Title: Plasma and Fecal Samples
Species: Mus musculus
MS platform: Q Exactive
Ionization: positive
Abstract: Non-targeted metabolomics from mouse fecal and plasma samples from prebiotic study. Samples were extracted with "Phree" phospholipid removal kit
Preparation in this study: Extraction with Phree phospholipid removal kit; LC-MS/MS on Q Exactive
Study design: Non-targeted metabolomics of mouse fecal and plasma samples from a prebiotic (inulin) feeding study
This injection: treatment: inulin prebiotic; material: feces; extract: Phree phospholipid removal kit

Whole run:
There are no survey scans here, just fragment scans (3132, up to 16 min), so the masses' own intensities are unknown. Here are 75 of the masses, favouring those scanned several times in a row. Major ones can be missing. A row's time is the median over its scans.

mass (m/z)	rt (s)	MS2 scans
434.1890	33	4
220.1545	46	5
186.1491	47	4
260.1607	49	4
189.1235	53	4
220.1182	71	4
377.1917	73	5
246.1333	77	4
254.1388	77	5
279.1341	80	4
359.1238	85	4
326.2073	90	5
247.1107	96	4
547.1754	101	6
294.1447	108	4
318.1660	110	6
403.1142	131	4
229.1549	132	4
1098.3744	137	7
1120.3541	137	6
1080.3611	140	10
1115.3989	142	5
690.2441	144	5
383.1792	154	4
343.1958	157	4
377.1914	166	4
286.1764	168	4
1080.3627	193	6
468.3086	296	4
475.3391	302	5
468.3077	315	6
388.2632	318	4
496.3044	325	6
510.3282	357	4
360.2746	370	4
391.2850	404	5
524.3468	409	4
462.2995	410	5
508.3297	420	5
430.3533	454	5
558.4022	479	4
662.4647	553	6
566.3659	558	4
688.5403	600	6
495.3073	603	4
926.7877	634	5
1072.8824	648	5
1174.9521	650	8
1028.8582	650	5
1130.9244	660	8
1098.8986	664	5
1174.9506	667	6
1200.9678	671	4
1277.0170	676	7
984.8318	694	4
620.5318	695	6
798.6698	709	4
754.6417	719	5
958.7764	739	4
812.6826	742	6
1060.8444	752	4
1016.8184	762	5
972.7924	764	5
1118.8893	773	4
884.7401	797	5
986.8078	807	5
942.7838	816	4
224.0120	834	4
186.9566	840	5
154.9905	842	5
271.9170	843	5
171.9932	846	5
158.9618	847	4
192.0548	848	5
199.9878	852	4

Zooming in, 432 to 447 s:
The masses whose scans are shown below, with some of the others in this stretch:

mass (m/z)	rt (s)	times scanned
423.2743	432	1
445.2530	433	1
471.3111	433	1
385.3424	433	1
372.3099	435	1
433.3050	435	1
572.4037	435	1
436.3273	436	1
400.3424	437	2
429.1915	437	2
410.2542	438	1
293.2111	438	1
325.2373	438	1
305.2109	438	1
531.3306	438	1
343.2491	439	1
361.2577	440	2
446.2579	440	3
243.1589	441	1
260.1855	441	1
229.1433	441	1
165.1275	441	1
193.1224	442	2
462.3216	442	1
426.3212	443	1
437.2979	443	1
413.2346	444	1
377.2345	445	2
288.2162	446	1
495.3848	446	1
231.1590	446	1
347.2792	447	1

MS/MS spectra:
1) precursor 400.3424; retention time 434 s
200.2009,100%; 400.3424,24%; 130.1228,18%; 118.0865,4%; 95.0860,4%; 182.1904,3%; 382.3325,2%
Composition C23H46NO4+; not identified further. Confidence 0.98.
Peaks: 130.1228 C7H16NO+ | 200.2009 C12H26NO+ | 400.3424 precursor

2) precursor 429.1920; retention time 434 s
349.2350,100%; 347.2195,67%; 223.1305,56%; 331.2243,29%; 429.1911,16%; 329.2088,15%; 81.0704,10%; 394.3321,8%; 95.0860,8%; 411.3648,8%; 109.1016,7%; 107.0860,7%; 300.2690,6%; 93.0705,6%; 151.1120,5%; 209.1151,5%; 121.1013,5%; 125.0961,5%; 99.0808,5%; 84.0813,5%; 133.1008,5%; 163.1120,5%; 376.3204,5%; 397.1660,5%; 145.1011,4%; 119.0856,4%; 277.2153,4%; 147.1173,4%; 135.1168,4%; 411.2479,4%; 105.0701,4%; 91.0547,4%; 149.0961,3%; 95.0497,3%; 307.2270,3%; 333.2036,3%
Ion C19H34NaO7S+, likely [M+Na]+ of C19H34O7S; structure open. Confidence 0.94.
Peaks: 81.0704 C6H9+ | 93.0705 C7H9+ | 95.0860 C7H11+ | 99.0808 C6H11O+ | 107.0860 C8H11+ | 109.1016 C8H13+ | 119.0856 C9H11+ | 121.1013 C9H13+ | 125.0961 C8H13O+ | 133.1008 C10H13+ | 135.1168 C10H15+ | 145.1011 C11H13+ | 147.1173 C11H15+ | 151.1120 C10H15O+ | 163.1120 C11H15O+ | 209.1151 C10H18NaO3+ | 223.1305 C11H20NaO3+ | 277.2153 C16H30NaO2+ | 331.2243 C19H32NaO3+ | 347.2195 C19H32NaO4+ | 349.2350 C19H34NaO4+ | 397.1660 C18H30NaO6S+ | 429.1911 precursor

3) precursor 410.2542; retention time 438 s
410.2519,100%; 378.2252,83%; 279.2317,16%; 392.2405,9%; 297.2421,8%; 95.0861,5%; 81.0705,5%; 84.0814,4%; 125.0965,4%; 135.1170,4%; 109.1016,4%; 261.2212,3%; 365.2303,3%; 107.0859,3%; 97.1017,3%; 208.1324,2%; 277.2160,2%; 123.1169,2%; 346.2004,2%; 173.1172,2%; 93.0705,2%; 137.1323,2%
By mass alone: 95.0861 C7H11+, 84.0814 C5H10N+, 81.0705 C6H9+.

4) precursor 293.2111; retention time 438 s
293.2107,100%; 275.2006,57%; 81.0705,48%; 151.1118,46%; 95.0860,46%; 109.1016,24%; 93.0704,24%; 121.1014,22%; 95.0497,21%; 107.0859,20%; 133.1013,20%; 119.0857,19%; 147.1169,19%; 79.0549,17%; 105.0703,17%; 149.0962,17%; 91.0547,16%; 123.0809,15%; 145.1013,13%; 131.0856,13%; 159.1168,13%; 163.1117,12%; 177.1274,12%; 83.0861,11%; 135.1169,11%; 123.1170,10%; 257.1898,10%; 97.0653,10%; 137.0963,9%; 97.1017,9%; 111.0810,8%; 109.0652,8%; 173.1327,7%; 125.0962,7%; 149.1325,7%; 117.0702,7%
Composition C18H29O3+; not identified further. Confidence 1.00. Class: Fatty Acyls.
Peaks: 79.0549 C6H7+ | 81.0705 C6H9+ | 83.0861 C6H11+ | 91.0547 C7H7+ | 93.0704 C7H9+ | 95.0497 C6H7O+ | 95.0860 C7H11+ | 97.0653 C6H9O+ | 97.1017 C7H13+ | 105.0703 C8H9+ | 107.0859 C8H11+ | 109.0652 C7H9O+ | 109.1016 C8H13+ | 111.0810 C7H11O+ | 117.0702 C9H9+ | 119.0857 C9H11+ | 121.1014 C9H13+ | 123.0809 C8H11O+ | 123.1170 C9H15+ | 125.0962 C8H13O+ | 131.0856 C10H11+ | 133.1013 C10H13+ | 135.1169 C10H15+ | 137.0963 C9H13O+ | 145.1013 C11H13+ | 147.1169 C11H15+ | 149.0962 C10H13O+ | 149.1325 C11H17+ | 151.1118 C10H15O+ | 159.1168 C12H15+ | 163.1117 C11H15O+ | 173.1327 C13H17+ | 177.1274 C12H17O+ | 257.1898 C18H25O+ | 275.2006 C18H27O2+ | 293.2107 precursor

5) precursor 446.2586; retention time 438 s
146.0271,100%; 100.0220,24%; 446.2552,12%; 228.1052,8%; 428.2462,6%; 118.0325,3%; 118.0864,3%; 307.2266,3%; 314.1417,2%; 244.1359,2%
Tentative formulas, best first: C22H40NO6S+, score 0.25.

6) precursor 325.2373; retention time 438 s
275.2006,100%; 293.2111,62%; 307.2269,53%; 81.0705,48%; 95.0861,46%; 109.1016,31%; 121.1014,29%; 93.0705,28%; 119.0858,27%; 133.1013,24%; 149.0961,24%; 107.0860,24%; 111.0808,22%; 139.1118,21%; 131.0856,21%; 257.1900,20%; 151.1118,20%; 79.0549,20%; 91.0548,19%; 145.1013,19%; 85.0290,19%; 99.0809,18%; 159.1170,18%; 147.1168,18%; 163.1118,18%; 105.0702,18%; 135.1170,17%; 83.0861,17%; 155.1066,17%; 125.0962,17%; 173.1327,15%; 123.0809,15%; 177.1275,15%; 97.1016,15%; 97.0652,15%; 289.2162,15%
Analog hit: FA 18:2;O3 | [M+H-H2O]+ | delta +14.0157 | +CH2. That gives C19H33O4+. The formula is firmer than the structure.
Peaks: 79.0549 C6H7+ | 81.0705 C6H9+ | 83.0861 C6H11+ | 91.0548 C7H7+ | 93.0705 C7H9+ | 95.0861 C7H11+ | 97.0652 C6H9O+ | 97.1016 C7H13+ | 105.0702 C8H9+ | 107.0860 C8H11+ | 109.1016 C8H13+ | 111.0808 C7H11O+ | 119.0858 C9H11+ | 121.1014 C9H13+ | 123.0809 C8H11O+ | 125.0962 C8H13O+ | 131.0856 C10H11+ | 133.1013 C10H13+ | 135.1170 C10H15+ | 139.1118 C9H15O+ | 145.1013 C11H13+ | 147.1168 C11H15+ | 149.0961 C10H13O+ | 151.1118 C10H15O+ | 159.1170 C12H15+ | 163.1118 C11H15O+ | 173.1327 C13H17+ | 177.1275 C12H17O+ | 257.1900 C18H25O+ | 275.2006 C18H27O2+ | 289.2162 C19H29O2+ | 293.2111 C18H29O3+ | 307.2269 C19H31O3+

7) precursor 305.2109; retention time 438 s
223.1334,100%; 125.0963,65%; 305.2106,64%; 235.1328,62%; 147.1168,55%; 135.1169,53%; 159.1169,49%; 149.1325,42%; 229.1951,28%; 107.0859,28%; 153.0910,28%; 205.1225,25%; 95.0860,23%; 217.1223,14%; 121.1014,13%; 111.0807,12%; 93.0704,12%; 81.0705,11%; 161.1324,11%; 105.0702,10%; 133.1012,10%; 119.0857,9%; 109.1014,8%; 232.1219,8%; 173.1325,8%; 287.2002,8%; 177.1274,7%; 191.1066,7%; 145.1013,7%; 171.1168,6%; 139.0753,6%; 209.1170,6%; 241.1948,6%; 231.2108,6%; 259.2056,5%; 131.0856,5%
Composition C19H29O3+; not identified further. Confidence 1.00.
Peaks: 81.0705 C6H9+ | 93.0704 C7H9+ | 95.0860 C7H11+ | 105.0702 C8H9+ | 107.0859 C8H11+ | 109.1014 C8H13+ | 111.0807 C7H11O+ | 119.0857 C9H11+ | 121.1014 C9H13+ | 125.0963 C8H13O+ | 131.0856 C10H11+ | 133.1012 C10H13+ | 135.1169 C10H15+ | 139.0753 C8H11O2+ | 145.1013 C11H13+ | 147.1168 C11H15+ | 149.1325 C11H17+ | 153.0910 C9H13O2+ | 159.1169 C12H15+ | 161.1324 C12H17+ | 171.1168 C13H15+ | 173.1325 C13H17+ | 177.1274 C12H17O+ | 191.1066 C12H15O2+ | 205.1225 C13H17O2+ | 209.1170 C12H17O3+ | 217.1223 C14H17O2+ | 223.1334 C13H19O3+ | 229.1951 C17H25+ | 231.2108 C17H27+ | 235.1328 C14H19O3+ | 241.1948 C18H25+ | 259.2056 C18H27O+ | 287.2002 C19H27O2+ | 305.2106 precursor

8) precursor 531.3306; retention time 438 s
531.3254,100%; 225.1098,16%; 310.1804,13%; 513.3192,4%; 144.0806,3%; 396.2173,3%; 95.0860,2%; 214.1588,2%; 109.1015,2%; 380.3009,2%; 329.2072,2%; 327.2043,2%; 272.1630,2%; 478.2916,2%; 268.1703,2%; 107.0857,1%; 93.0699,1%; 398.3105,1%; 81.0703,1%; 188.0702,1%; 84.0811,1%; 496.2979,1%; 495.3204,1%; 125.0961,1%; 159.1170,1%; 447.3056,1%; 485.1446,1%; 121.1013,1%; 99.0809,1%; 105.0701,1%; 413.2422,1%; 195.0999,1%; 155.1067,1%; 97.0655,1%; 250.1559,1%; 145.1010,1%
By mass alone: 159.1170 C12H15+, 155.1067 C9H15O2+, 145.1010 C11H13+, 144.0806 C10H10N+, 125.0961 C8H13O+, 121.1013 C9H13+, 109.1015 C8H13+, 107.0857 C8H11+, 105.0701 C8H9+, 99.0809 C6H11O+, 97.0655 C6H9O+, 95.0860 C7H11+, 93.0699 C7H9+, 84.0811 C5H10N+, 81.0703 C6H9+.

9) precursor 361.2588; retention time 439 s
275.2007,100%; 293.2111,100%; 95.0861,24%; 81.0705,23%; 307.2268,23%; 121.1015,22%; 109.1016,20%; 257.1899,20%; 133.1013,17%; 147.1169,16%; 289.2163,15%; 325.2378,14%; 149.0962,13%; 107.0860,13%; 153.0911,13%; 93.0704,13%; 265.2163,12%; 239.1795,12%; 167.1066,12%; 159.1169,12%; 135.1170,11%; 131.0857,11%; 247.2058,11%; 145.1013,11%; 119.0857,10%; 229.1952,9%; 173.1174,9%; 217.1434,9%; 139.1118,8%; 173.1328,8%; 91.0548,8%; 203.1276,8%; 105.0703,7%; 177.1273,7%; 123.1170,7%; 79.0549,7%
A weak lead: FA 18:1;O4 methyl ester, C19H36O6, [M+H]+. Confidence 0.57.
Peaks: 79.0549 C6H7+ | 81.0705 C6H9+ | 91.0548 C7H7+ | 93.0704 C7H9+ | 95.0861 C7H11+ | 105.0703 C8H9+ | 107.0860 C8H11+ | 109.1016 C8H13+ | 119.0857 C9H11+ | 121.1015 C9H13+ | 123.1170 C9H15+ | 131.0857 C10H11+ | 133.1013 C10H13+ | 135.1170 C10H15+ | 139.1118 C9H15O+ | 145.1013 C11H13+ | 147.1169 C11H15+ | 149.0962 C10H13O+ | 153.0911 C9H13O2+ | 159.1169 C12H15+ | 167.1066 C10H15O2+ | 173.1174 C9H17O3+ | 173.1328 C13H17+ | 177.1273 C12H17O+ | 203.1276 C10H19O4+ | 217.1434 C11H21O4+ | 229.1952 C17H25+ | 247.2058 C17H27O+ | 257.1899 C18H25O+ | 265.2163 C17H29O2+ | 275.2007 C18H27O2+ | 289.2163 C19H29O2+ | 293.2111 C18H29O3+ | 307.2268 C19H31O3+ | 325.2378 C19H33O4+

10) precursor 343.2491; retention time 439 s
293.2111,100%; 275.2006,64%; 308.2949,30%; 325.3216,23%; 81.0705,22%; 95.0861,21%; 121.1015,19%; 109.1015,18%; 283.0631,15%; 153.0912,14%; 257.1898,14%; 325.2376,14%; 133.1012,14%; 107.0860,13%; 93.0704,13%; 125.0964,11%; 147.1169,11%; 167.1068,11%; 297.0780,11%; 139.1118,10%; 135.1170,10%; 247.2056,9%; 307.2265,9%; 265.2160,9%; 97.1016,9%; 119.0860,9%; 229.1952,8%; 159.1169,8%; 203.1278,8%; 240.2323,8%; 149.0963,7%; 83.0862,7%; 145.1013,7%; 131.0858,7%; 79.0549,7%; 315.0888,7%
Ion C19H35O5+, likely [M+H]+ of C19H34O5; structure open. Confidence 0.87.
Peaks: 79.0549 C6H7+ | 81.0705 C6H9+ | 83.0862 C6H11+ | 93.0704 C7H9+ | 95.0861 C7H11+ | 97.1016 C7H13+ | 107.0860 C8H11+ | 109.1015 C8H13+ | 119.0860 C9H11+ | 121.1015 C9H13+ | 125.0964 C8H13O+ | 131.0858 C10H11+ | 133.1012 C10H13+ | 135.1170 C10H15+ | 139.1118 C9H15O+ | 145.1013 C11H13+ | 147.1169 C11H15+ | 149.0963 C10H13O+ | 153.0912 C9H13O2+ | 159.1169 C12H15+ | 167.1068 C10H15O2+ | 203.1278 C10H19O4+ | 229.1952 C17H25+ | 247.2056 C17H27O+ | 257.1898 C18H25O+ | 265.2160 C17H29O2+ | 275.2006 C18H27O2+ | 293.2111 C18H29O3+ | 307.2265 C19H31O3+ | 325.2376 C19H33O4+
Structure candidates for C19H34O5 [M+H]+, most likely first: 13-Hydroxy-9-methoxy-10-oxo-11-octadecenoic acid, CCCCCC(O)C=CC(=O)C(CCCCCCCC(=O)O)OC, p=0.09 | none of these, p=0.91

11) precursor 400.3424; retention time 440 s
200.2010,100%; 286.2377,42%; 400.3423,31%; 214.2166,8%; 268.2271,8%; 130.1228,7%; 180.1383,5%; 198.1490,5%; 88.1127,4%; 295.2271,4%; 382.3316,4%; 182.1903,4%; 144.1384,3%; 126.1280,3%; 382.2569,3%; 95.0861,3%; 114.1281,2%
Composition C23H46NO4+; not identified further. Confidence 0.98.
Peaks: 88.1127 C5H14N+ | 130.1228 C7H16NO+ | 180.1383 C11H18NO+ | 198.1490 C11H20NO2+ | 200.2010 C12H26NO+ | 214.2166 C13H28NO+ | 268.2271 C16H30NO2+ | 286.2377 C16H32NO3+ | 400.3423 precursor

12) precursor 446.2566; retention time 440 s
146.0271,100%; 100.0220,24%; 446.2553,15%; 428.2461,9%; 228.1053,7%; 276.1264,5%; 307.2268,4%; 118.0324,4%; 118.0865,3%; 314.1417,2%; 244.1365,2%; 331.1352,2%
Ion C22H40NO6S+; neutral C22H39NO6S, RDBE 4; structure open.
Peaks: 100.0220 C4H6NS+ | 146.0271 C5H8NO2S+ | 228.1053 C11H18NO2S+ | 276.1264 C12H22NO4S+ | 307.2268 C19H31O3+ | 428.2461 C22H38NO5S+ | 446.2553 precursor

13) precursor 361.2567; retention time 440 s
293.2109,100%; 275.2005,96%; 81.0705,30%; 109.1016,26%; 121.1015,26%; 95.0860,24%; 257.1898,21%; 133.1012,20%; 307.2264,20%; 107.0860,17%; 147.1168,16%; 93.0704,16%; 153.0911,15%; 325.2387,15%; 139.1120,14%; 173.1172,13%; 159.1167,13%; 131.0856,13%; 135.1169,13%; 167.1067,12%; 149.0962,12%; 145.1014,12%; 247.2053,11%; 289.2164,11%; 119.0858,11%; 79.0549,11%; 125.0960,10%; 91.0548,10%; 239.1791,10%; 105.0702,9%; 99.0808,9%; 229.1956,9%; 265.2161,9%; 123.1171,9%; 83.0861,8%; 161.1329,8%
Ion C19H37O6+, likely [M+H]+ of C19H36O6; structure open. Confidence 0.95. Class: Fatty Acyls.
Peaks: 79.0549 C6H7+ | 81.0705 C6H9+ | 83.0861 C6H11+ | 91.0548 C7H7+ | 93.0704 C7H9+ | 95.0860 C7H11+ | 99.0808 C6H11O+ | 105.0702 C8H9+ | 107.0860 C8H11+ | 109.1016 C8H13+ | 119.0858 C9H11+ | 121.1015 C9H13+ | 123.1171 C9H15+ | 125.0960 C8H13O+ | 131.0856 C10H11+ | 133.1012 C10H13+ | 135.1169 C10H15+ | 139.1120 C9H15O+ | 145.1014 C11H13+ | 147.1168 C11H15+ | 149.0962 C10H13O+ | 153.0911 C9H13O2+ | 159.1167 C12H15+ | 161.1329 C12H17+ | 167.1067 C10H15O2+ | 173.1172 C9H17O3+ | 229.1956 C17H25+ | 247.2053 C17H27O+ | 257.1898 C18H25O+ | 265.2161 C17H29O2+ | 275.2005 C18H27O2+ | 289.2164 C19H29O2+ | 293.2109 C18H29O3+ | 307.2264 C19H31O3+ | 325.2387 C19H33O4+

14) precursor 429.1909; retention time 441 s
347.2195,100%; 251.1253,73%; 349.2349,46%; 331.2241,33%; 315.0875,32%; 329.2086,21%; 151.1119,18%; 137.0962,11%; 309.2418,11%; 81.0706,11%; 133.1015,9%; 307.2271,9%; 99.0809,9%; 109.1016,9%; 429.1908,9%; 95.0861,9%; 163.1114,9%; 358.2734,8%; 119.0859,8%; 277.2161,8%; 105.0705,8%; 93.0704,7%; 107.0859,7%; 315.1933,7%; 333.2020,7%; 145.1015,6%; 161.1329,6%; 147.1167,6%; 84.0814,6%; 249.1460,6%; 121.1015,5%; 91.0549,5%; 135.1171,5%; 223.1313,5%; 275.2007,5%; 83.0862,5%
Ion C19H34NaO7S+, likely [M+Na]+ of C19H34O7S; structure open. Confidence 0.92.
Peaks: 81.0706 C6H9+ | 83.0862 C6H11+ | 91.0549 C7H7+ | 93.0704 C7H9+ | 95.0861 C7H11+ | 99.0809 C6H11O+ | 105.0705 C8H9+ | 107.0859 C8H11+ | 109.1016 C8H13+ | 119.0859 C9H11+ | 121.1015 C9H13+ | 133.1015 C10H13+ | 135.1171 C10H15+ | 137.0962 C9H13O+ | 145.1015 C11H13+ | 147.1167 C11H15+ | 151.1119 C10H15O+ | 161.1329 C12H17+ | 163.1114 C11H15O+ | 223.1313 C11H20NaO3+ | 249.1460 C13H22NaO3+ | 251.1253 C12H20NaO4+ | 275.2007 C18H27O2+ | 277.2161 C18H29O2+ | 309.2418 C17H34NaO3+ | 315.0875 C12H20NaO6S+ | 331.2241 C19H32NaO3+ | 347.2195 C19H32NaO4+ | 349.2349 C19H34NaO4+ | 429.1908 precursor

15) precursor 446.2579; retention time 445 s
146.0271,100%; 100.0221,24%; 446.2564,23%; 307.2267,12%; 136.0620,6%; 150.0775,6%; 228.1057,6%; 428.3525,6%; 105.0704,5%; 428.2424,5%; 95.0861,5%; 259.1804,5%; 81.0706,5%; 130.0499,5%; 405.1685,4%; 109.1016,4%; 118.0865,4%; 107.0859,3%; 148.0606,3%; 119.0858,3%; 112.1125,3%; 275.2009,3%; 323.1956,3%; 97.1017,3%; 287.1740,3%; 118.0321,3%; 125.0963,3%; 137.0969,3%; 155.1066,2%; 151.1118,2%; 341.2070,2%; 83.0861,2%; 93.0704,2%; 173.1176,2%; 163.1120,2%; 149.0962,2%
Tentative formulas, best first: C22H40NO6S+, score 0.11. By mass alone: 150.0775 C6H8N5+, 136.0620 C5H6N5+, 105.0704 C8H9+, 95.0861 C7H11+.

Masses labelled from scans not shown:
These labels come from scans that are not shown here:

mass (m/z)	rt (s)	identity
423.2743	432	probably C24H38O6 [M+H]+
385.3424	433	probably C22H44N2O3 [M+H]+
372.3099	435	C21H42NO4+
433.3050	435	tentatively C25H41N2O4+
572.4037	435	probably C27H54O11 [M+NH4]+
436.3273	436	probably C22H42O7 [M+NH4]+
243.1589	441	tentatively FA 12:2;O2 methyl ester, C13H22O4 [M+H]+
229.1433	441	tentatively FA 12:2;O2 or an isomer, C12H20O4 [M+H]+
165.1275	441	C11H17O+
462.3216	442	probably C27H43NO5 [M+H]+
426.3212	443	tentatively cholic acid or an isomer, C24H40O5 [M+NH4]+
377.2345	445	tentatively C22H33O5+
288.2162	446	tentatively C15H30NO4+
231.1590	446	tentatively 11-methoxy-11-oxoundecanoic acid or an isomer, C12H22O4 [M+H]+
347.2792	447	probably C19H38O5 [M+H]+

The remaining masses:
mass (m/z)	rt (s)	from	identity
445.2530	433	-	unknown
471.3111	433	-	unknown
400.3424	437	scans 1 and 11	C23H46NO4+
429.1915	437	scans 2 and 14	probably C19H34O7S [M+Na]+
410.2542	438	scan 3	unknown
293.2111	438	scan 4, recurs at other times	C18H29O3+ (perhaps background, or a peak's tail)
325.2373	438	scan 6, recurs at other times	C19H33O4+ (perhaps background, or a peak's tail)
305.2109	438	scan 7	C19H29O3+
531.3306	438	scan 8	unknown
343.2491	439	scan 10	probably C19H34O5 [M+H]+
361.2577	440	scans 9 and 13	tentatively FA 18:1;O4 methyl ester, C19H36O6 [M+H]+
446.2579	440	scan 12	C22H40NO6S+
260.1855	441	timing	probably [M+NH4]+ of the molecule that gives 243.1589 (tentatively FA 12:2;O2 methyl ester)
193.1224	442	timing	probably [M+H-2H2O]+ of the molecule that gives 229.1433 (tentatively FA 12:2;O2 or an isomer)
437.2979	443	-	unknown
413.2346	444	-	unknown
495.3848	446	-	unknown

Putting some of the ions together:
- At 441 s, 2 masses probably come from one molecule, tentatively FA 12:2;O2 methyl ester (C13H22O4): 243.1589 [M+H]+ and 260.1855 [M+NH4]+.
- At 441 s, 2 masses probably come from one molecule, tentatively FA 12:2;O2 or an isomer (C12H20O4): 229.1433 [M+H]+ and 193.1224 [M+H-2H2O]+.